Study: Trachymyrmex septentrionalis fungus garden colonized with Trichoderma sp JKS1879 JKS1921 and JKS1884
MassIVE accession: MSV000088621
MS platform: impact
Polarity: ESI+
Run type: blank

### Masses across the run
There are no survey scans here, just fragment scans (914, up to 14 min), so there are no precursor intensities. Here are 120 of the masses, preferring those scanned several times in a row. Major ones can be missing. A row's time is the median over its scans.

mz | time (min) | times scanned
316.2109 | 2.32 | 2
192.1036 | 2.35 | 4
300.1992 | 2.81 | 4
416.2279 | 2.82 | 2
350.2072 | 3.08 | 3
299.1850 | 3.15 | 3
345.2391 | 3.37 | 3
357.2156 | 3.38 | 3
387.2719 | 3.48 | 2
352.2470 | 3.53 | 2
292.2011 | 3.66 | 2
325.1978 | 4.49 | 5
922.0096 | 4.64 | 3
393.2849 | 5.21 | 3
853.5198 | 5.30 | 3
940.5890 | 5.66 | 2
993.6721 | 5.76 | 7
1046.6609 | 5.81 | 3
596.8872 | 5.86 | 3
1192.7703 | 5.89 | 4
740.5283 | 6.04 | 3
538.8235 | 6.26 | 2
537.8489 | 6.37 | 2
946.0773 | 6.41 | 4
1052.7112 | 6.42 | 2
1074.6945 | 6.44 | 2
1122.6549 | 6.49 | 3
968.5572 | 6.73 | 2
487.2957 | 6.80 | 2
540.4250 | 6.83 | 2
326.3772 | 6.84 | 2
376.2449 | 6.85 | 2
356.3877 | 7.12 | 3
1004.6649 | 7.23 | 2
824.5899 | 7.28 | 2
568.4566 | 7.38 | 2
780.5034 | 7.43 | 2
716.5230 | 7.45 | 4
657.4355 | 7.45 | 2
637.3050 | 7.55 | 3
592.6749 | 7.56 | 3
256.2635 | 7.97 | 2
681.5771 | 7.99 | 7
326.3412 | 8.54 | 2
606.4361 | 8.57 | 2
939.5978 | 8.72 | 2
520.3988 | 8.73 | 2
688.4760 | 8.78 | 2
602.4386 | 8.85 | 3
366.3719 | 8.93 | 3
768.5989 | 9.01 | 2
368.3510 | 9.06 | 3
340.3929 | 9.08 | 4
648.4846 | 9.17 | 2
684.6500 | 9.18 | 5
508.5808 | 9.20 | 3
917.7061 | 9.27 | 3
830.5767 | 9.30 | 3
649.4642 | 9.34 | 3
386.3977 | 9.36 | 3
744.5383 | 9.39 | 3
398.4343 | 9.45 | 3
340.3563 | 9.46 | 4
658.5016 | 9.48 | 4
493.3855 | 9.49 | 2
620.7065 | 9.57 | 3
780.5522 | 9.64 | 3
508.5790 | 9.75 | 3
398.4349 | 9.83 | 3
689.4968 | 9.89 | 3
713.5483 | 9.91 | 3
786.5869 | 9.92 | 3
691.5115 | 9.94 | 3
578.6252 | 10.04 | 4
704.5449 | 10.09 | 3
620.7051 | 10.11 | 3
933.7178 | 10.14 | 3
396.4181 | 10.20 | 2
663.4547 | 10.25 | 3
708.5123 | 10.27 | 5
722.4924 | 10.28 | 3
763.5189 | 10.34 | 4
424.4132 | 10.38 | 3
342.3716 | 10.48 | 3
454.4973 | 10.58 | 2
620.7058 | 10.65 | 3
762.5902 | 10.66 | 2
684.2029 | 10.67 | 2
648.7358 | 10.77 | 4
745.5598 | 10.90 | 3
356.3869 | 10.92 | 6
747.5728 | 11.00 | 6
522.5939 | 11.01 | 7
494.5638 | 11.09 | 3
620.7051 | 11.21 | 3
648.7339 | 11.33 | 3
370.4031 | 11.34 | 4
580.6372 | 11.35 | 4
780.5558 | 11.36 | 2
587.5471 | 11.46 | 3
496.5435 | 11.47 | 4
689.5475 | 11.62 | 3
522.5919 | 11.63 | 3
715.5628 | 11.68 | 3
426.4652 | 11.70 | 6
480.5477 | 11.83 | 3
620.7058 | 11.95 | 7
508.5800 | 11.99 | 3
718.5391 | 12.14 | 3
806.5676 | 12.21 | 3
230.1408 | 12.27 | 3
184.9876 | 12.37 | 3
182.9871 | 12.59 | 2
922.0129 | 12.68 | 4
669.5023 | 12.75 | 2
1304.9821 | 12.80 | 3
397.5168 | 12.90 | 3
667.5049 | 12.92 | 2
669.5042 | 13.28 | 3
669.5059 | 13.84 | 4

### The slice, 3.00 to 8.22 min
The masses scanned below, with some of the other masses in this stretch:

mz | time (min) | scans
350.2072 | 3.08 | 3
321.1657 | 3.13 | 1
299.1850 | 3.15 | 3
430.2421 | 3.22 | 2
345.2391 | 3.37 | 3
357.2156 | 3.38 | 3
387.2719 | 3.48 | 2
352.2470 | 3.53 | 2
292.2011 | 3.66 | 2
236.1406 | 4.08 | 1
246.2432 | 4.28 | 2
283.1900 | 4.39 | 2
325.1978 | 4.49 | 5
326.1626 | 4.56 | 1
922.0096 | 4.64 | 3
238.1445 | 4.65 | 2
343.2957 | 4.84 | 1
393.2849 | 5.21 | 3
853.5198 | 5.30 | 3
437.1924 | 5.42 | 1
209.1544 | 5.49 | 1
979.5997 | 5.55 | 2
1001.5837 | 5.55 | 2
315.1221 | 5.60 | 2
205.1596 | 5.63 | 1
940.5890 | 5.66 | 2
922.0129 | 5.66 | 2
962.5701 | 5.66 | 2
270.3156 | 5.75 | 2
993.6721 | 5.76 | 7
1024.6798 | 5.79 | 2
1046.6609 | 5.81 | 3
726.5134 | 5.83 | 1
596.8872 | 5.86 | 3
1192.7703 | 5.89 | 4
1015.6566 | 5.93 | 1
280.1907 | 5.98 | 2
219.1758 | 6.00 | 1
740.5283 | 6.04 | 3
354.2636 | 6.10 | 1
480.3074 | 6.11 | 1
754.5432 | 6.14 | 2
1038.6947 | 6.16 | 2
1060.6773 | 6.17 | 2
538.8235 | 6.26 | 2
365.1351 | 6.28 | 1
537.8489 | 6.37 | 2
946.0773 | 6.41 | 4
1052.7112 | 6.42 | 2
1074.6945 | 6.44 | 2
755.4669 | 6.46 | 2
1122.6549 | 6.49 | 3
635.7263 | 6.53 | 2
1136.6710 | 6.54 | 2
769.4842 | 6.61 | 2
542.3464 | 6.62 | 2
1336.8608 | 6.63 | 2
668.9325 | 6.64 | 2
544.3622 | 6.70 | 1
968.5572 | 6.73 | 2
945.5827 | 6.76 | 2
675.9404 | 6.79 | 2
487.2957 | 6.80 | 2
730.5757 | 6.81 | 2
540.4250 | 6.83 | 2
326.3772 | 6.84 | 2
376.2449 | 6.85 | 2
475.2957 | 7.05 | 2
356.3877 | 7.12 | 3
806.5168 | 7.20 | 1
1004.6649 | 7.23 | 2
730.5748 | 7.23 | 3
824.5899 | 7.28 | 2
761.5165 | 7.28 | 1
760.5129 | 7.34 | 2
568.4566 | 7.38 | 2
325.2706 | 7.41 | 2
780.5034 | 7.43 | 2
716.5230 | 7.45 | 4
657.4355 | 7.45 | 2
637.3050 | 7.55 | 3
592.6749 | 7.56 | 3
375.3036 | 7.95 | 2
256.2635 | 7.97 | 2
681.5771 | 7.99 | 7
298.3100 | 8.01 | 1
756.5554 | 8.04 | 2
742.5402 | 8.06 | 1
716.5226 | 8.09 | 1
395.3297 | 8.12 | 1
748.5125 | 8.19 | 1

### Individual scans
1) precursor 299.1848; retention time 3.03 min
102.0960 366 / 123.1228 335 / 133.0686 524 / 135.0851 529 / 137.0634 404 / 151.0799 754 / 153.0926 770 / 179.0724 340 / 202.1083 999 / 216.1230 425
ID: Tentative composition C16H27O5+. Much of the strong signal is not assigned to this ion.

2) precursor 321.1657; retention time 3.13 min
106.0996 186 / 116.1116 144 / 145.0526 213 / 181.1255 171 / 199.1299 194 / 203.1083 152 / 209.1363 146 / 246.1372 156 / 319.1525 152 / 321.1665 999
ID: Tentative composition C16H26NaO5+. This ion alone may not settle the call.

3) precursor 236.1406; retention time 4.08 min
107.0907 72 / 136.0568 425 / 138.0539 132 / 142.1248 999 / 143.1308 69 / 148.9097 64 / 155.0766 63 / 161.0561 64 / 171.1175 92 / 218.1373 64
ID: Low-mass fragments fit 171.1175 C13H15+. Formula: undetermined. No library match.

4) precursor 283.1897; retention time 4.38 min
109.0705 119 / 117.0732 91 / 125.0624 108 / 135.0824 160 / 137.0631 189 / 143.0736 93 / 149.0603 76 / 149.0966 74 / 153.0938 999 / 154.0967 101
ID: Composition C16H27O4+; not identified further. Much of the strong signal is not assigned to this ion.

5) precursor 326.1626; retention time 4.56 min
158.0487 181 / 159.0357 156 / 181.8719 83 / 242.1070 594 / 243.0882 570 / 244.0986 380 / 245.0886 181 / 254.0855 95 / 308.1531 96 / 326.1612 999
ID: Mass differences fit H2O to 308.1531. Formula: undetermined. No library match.

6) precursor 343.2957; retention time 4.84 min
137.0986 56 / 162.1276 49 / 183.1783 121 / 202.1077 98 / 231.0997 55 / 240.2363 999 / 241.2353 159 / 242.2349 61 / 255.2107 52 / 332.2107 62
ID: Composition C19H39N2O3+; not identified further. This scan alone may not settle the call. Much of the strong signal is not assigned to this ion.

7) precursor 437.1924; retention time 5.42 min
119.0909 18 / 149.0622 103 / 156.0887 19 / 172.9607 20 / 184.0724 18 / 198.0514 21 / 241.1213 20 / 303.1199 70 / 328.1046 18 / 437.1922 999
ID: Composition C24H30NaO6+; not identified further. This ion alone may not settle the call.

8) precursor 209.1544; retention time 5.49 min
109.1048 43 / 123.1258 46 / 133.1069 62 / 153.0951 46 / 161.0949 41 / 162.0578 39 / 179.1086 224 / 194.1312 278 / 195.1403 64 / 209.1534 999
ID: C13H21O2+; most likely C13H20O2 as [M+H]+. No structure assigned. This scan alone may not settle the call.
Peaks:
- 179.1086 C11H15O2+
- 194.1312 C12H18O2+•
- 195.1403 C12H19O2+
- 209.1534 precursor

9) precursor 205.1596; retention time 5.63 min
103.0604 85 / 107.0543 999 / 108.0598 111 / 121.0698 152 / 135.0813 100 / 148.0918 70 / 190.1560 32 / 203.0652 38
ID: Tentative composition C14H21O+. This scan alone may not settle the call. Much of the strong signal is not assigned to this ion.

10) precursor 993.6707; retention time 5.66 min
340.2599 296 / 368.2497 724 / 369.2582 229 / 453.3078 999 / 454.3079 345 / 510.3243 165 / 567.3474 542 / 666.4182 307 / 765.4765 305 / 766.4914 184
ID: C49H89N10O11+; most likely C49H88N10O11 as [M+H]+. No structure assigned.
Peaks:
- 368.2497 C14H34N5O6+
- 765.4765 C38H65N6O10+

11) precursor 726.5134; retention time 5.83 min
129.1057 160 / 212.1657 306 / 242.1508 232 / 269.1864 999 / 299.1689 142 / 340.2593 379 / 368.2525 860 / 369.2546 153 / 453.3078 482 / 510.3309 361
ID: Tentative composition C36H68N7O8+. This scan alone may not settle the call.
Peaks:
- 212.1657 C12H22NO2+
- 242.1508 C11H20N3O3+
- 269.1864 C14H25N2O3+
- 299.1689 C8H23N6O6+
- 368.2525 C14H34N5O6+

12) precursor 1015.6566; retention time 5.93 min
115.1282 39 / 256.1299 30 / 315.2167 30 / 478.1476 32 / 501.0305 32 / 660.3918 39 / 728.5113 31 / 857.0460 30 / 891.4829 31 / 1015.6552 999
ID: Tentative composition C49H88N10NaO11+. This ion alone may not settle the call.

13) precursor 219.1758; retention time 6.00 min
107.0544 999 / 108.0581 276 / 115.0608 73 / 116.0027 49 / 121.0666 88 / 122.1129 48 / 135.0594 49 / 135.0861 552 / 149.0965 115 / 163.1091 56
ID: Tentative composition C15H23O+. Possibly formed in the source. Much of the strong signal is not assigned to this ion.

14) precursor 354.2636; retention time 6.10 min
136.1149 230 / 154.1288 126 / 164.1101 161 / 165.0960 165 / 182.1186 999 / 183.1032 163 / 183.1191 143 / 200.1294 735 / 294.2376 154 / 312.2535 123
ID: C20H36NO4+; most likely C20H35NO4 as [M+H]+. No structure assigned. This scan alone may not settle the call.
Peaks:
- 182.1186 C10H16NO2+
- 183.1032 C10H15O3+
- 200.1294 C10H18NO3+
- 312.2535 C18H34NO3+

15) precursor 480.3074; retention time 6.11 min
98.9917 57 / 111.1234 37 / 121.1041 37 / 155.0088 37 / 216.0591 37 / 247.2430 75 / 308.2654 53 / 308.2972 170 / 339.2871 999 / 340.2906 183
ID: Composition C23H47NO7P+; not identified further. This scan alone may not settle the call.

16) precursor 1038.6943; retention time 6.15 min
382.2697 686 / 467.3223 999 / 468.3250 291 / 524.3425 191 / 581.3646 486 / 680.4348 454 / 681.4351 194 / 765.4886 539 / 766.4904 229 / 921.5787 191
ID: Tentative composition C50H92N11O12+. This scan alone may not settle the call.
Structure candidates for C50H91N11O12 [M+H]+, most likely first:
- CCCCCCCC(=O)NC(C)(C)C(=O)NCC(=O)NC(C(=O)NC(C)(C)C(=O)NCC(=O)NCC(=O)NC(C(=O)NC(C)(C)C(=O)NCC(=O)NC(C(=O)NC(CO)CC(C)C)C(C)CC)C(C)C)C(C)C: 0.30
- none of these: 0.70
Peaks:
- 921.5787 C44H77N10O11+

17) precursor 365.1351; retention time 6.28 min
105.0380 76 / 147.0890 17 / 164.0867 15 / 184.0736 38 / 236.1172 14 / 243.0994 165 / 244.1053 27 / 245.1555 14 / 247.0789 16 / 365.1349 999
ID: Tentative composition C20H22NaO5+.
Peaks:
- 243.0994 C13H16NaO3+
- 245.1555 C16H21O2+
- 365.1349 precursor

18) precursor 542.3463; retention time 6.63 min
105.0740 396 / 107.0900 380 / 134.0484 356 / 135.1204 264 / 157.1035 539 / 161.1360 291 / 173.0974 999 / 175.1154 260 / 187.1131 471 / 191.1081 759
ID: Formula: undetermined. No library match.

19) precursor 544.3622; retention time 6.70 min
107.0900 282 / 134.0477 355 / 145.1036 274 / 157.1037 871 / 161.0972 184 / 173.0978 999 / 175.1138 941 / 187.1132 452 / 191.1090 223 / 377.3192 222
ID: Formula: undetermined. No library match.

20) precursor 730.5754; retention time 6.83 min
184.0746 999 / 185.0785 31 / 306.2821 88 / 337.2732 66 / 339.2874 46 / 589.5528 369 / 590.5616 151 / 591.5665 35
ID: Composition C41H81NO7P+; not identified further. Class: Glycerophospholipids.
Peaks:
- 184.0746 C5H15NO4P+
- 306.2821 C20H36NO+
- 337.2732 C21H37O3+

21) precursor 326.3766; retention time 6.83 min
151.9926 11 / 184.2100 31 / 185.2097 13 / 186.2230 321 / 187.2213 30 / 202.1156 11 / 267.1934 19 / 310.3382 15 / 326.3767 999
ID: Candidate ion formulas, none certain: C22H48N+, score 0.10. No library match.

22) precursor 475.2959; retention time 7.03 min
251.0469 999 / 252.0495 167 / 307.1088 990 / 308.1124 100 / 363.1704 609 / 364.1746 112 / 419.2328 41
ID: C28H44O4P+; most likely C28H43O4P as [M+H]+. No structure assigned. Class: Organic phosphoric acids and derivatives.
Peaks:
- 251.0469 C12H12O4P+
- 307.1088 C16H20O4P+

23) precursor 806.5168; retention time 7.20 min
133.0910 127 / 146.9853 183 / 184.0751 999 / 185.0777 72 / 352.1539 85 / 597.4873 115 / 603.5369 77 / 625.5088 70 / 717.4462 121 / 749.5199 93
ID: Tentative composition C41H77NO12P+.
Peaks:
- 146.9853 C4H4O4P+
- 184.0751 C5H15NO4P+
- 603.5369 C39H71O4+
- 625.5088 C37H69O7+

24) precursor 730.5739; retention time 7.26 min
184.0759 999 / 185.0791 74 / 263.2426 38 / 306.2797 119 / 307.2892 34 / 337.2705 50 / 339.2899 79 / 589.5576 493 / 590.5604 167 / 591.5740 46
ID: Composition C41H81NO7P+; not identified further. Class: Glycerophospholipids.
Peaks:
- 184.0759 C12H10NO+
- 306.2797 C20H36NO+
- 339.2899 C21H39O3+
- 589.5576 C39H73O3+
- 591.5740 C39H75O3+

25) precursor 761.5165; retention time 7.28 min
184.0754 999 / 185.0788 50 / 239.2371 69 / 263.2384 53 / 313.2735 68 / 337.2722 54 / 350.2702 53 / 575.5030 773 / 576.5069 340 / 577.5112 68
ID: Likely the lipid PS 34:2 (C40H74NO10P, [M+H]+). What was isolated is the M+1 isotope of that ion.

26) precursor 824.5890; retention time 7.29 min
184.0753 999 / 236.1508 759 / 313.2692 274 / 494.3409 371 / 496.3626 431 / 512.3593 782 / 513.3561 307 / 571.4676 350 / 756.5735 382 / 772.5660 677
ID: Formula: undetermined. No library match.

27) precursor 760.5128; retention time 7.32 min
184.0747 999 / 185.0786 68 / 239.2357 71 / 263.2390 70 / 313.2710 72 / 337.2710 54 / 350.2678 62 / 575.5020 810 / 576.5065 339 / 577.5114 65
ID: [M+H]+ of PS 34:2, C40H74NO10P (rule-based lipid annotation).
Peaks:
- 263.2390 C18H31O+

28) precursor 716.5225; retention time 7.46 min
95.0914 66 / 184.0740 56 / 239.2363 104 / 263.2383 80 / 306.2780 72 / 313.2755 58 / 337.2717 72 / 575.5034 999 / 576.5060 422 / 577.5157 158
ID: Composition C39H75NO8P+; not identified further. Class: Glycerophospholipids.
Peaks:
- 184.0740 C5H15NO4P+
- 263.2383 C18H31O+
- 313.2755 C19H37O3+
- 575.5034 C37H67O4+

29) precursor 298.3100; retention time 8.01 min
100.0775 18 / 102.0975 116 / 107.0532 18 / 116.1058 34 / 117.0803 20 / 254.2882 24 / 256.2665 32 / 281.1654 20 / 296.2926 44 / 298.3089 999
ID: Mass differences fit C3H6 to 256.2665. Low-mass fragments fit 100.0775 C5H10NO+. Formula: undetermined. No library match.

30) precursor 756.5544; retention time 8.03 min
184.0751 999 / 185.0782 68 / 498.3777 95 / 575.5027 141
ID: [M+H]+ of PC 34:3, C42H78NO8P (rule-based lipid annotation).
Peaks:
- 184.0751 C5H15NO4P+

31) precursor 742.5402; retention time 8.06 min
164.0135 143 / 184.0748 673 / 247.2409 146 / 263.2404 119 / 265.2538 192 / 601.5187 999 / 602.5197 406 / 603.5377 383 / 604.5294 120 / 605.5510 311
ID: Composition C41H77NO8P+; not identified further. Class: Glycerophospholipids.
Peaks:
- 184.0748 C5H15NO4P+
- 263.2404 C18H31O+
- 265.2538 C18H33O+
- 601.5187 C39H69O4+
- 603.5377 C39H71O4+
- 605.5510 C39H73O4+

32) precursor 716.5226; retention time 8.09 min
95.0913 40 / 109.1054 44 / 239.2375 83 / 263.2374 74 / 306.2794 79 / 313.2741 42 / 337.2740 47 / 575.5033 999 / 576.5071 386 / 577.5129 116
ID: Fragments are those of a phosphatidylethanolamine. Mass fits PE 34:2, C39H74NO8P, as [M+H]+.
Peaks:
- 239.2375 C16H31O+
- 263.2374 C18H31O+
- 306.2794 C20H36NO+
- 313.2741 C19H37O3+
- 337.2740 C21H37O3+
- 575.5033 C37H67O4+

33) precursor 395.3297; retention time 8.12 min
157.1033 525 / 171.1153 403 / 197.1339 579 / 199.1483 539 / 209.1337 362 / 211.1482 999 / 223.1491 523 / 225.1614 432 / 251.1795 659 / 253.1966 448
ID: Composition C28H43O+; not identified further. Class: Steroids and steroid derivatives.
Structure candidates, most likely first:
- Cerevisterol, CC(C)C(C)C=CC(C)C1CCC2C3=CC(O)C4(O)CC(O)CCC4(C)C3CCC21C as [M+H-2H2O]+: 0.22
- ergosta-5,7,22,24(28)-tetraen-3beta-ol, C=C(C=CC(C)C1CCC2C3=CC=C4CC(O)CCC4(C)C3CCC21C)C(C)C as [M+H]+: 0.14
- 2beta,3beta,12alpha-trihydroxyergosta-7,22-diene, CC(C)C(C)C=CC(C)C1CCC2C3=CCC4CC(O)C(O)CC4(C)C3CC(O)C21C as [M+H-2H2O]+: 0.06
- none of these: 0.58
Peaks:
- 157.1033 C12H13+
- 197.1339 C15H17+
- 199.1483 C15H19+
- 209.1337 C16H17+
- 211.1482 C16H19+
- 223.1491 C17H19+
- 251.1795 C19H23+
- 253.1966 C19H25+

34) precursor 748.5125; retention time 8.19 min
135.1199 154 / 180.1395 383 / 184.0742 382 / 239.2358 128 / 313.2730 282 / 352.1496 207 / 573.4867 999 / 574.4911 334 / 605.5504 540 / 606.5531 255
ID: Tentative composition C39H75NO10P+.
Peaks:
- 180.1395 C11H18NO+
- 184.0742 C5H15NO4P+
- 313.2730 C19H37O3+

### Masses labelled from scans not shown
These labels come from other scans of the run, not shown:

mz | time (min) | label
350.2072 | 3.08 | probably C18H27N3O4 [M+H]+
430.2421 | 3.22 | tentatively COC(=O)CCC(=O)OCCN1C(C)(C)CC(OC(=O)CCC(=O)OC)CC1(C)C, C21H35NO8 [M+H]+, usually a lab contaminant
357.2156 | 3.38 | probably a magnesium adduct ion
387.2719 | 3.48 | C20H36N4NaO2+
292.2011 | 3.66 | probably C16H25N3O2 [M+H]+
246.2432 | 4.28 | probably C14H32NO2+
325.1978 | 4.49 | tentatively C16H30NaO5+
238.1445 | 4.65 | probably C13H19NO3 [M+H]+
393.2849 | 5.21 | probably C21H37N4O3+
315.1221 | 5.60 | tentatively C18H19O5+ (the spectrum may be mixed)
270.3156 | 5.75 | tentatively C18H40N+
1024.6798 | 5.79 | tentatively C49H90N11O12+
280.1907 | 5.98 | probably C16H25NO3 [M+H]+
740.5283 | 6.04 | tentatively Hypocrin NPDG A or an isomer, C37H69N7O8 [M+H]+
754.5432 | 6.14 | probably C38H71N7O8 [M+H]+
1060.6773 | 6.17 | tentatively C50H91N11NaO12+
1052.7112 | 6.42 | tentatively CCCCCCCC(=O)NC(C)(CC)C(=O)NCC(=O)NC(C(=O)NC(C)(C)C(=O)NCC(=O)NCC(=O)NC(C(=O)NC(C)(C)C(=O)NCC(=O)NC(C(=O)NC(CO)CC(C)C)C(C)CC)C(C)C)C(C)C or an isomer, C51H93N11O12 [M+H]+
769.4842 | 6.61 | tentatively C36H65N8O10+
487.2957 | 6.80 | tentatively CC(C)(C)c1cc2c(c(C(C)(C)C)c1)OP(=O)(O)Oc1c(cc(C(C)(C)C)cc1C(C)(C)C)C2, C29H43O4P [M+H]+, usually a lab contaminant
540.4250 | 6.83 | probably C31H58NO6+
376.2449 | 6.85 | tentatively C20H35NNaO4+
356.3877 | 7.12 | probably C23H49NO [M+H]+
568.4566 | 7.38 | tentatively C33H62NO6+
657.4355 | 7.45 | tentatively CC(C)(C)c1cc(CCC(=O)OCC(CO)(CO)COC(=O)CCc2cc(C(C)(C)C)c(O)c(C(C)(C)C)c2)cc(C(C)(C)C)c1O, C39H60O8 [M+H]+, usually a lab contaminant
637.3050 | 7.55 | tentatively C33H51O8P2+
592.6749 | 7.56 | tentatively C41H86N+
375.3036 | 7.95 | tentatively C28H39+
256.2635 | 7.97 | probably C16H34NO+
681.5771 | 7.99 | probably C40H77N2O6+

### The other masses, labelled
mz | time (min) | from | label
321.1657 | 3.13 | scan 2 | tentatively C16H26NaO5+
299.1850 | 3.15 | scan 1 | tentatively C16H27O5+ (the spectrum may be mixed)
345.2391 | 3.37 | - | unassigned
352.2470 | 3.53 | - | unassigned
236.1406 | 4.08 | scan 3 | unassigned
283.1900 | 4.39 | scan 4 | probably C16H27O4+ (the spectrum may be mixed)
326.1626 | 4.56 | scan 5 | unassigned
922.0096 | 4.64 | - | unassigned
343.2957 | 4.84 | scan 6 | probably C19H39N2O3+ (the spectrum may be mixed)
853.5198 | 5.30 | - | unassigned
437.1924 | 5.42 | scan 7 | probably C24H30NaO6+
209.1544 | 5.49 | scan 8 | probably C13H20O2 [M+H]+
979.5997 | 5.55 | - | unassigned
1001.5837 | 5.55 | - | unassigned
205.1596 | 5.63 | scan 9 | tentatively C14H21O+ (the spectrum may be mixed)
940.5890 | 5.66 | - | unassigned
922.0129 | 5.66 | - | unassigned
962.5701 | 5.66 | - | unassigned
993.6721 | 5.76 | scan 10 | probably C49H88N10O11 [M+H]+
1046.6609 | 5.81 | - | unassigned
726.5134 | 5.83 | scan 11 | tentatively C36H68N7O8+
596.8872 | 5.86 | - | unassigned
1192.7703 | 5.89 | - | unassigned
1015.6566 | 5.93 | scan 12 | tentatively C49H88N10NaO11+
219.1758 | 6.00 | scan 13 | tentatively C15H23O+ (the spectrum may be mixed)
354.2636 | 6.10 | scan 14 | probably C20H35NO4 [M+H]+
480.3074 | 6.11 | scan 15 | probably C23H47NO7P+
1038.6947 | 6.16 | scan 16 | tentatively C50H92N11O12+
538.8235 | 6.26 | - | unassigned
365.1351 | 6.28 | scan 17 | tentatively C20H22NaO5+
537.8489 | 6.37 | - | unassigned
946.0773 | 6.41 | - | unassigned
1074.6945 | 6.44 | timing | probably [M+Na]+ of the molecule that gives 1052.7112 (C51H93N11O12)
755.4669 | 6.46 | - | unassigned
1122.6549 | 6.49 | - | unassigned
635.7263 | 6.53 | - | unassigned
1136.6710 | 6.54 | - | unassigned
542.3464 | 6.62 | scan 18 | unassigned
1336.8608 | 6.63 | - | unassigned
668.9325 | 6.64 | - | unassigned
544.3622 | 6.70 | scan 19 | unassigned
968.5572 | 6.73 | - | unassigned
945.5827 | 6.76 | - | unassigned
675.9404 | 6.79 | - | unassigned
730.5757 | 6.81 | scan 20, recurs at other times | C41H81NO7P+ (perhaps background, or a peak's tail)
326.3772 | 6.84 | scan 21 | unassigned
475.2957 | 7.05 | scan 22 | probably C28H43O4P [M+H]+
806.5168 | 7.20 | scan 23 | tentatively C41H77NO12P+
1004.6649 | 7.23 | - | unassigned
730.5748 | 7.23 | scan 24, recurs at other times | C41H81NO7P+ (perhaps background, or a peak's tail)
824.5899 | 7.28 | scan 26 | unassigned
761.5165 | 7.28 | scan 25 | perhaps an isotope peak of C40H75NO10P+
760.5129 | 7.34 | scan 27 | PS 34:2, C40H74NO10P [M+H]+
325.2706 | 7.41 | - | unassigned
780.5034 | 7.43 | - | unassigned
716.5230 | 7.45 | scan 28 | C39H75NO8P+
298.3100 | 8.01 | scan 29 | unassigned
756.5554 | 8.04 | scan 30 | PC 34:3, C42H78NO8P [M+H]+
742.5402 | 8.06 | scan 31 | C41H77NO8P+
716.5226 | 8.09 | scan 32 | PE 34:2, C39H74NO8P [M+H]+
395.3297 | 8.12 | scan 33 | C28H43O+
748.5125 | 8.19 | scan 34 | tentatively C39H75NO10P+

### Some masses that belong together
- At 6.42 min, 2 masses probably come from one molecule, tentatively CCCCCCCC(=O)NC(C)(CC)C(=O)NCC(=O)NC(C(=O)NC(C)(C)C(=O)NCC(=O)NCC(=O)NC(C(=O)NC(C)(C)C(=O)NCC(=O)NC(C(=O)NC(CO)CC(C)C)C(C)CC)C(C)C)C(C)C or an isomer (C51H93N11O12): 1052.7112 [M+H]+ and 1074.6945 [M+Na]+.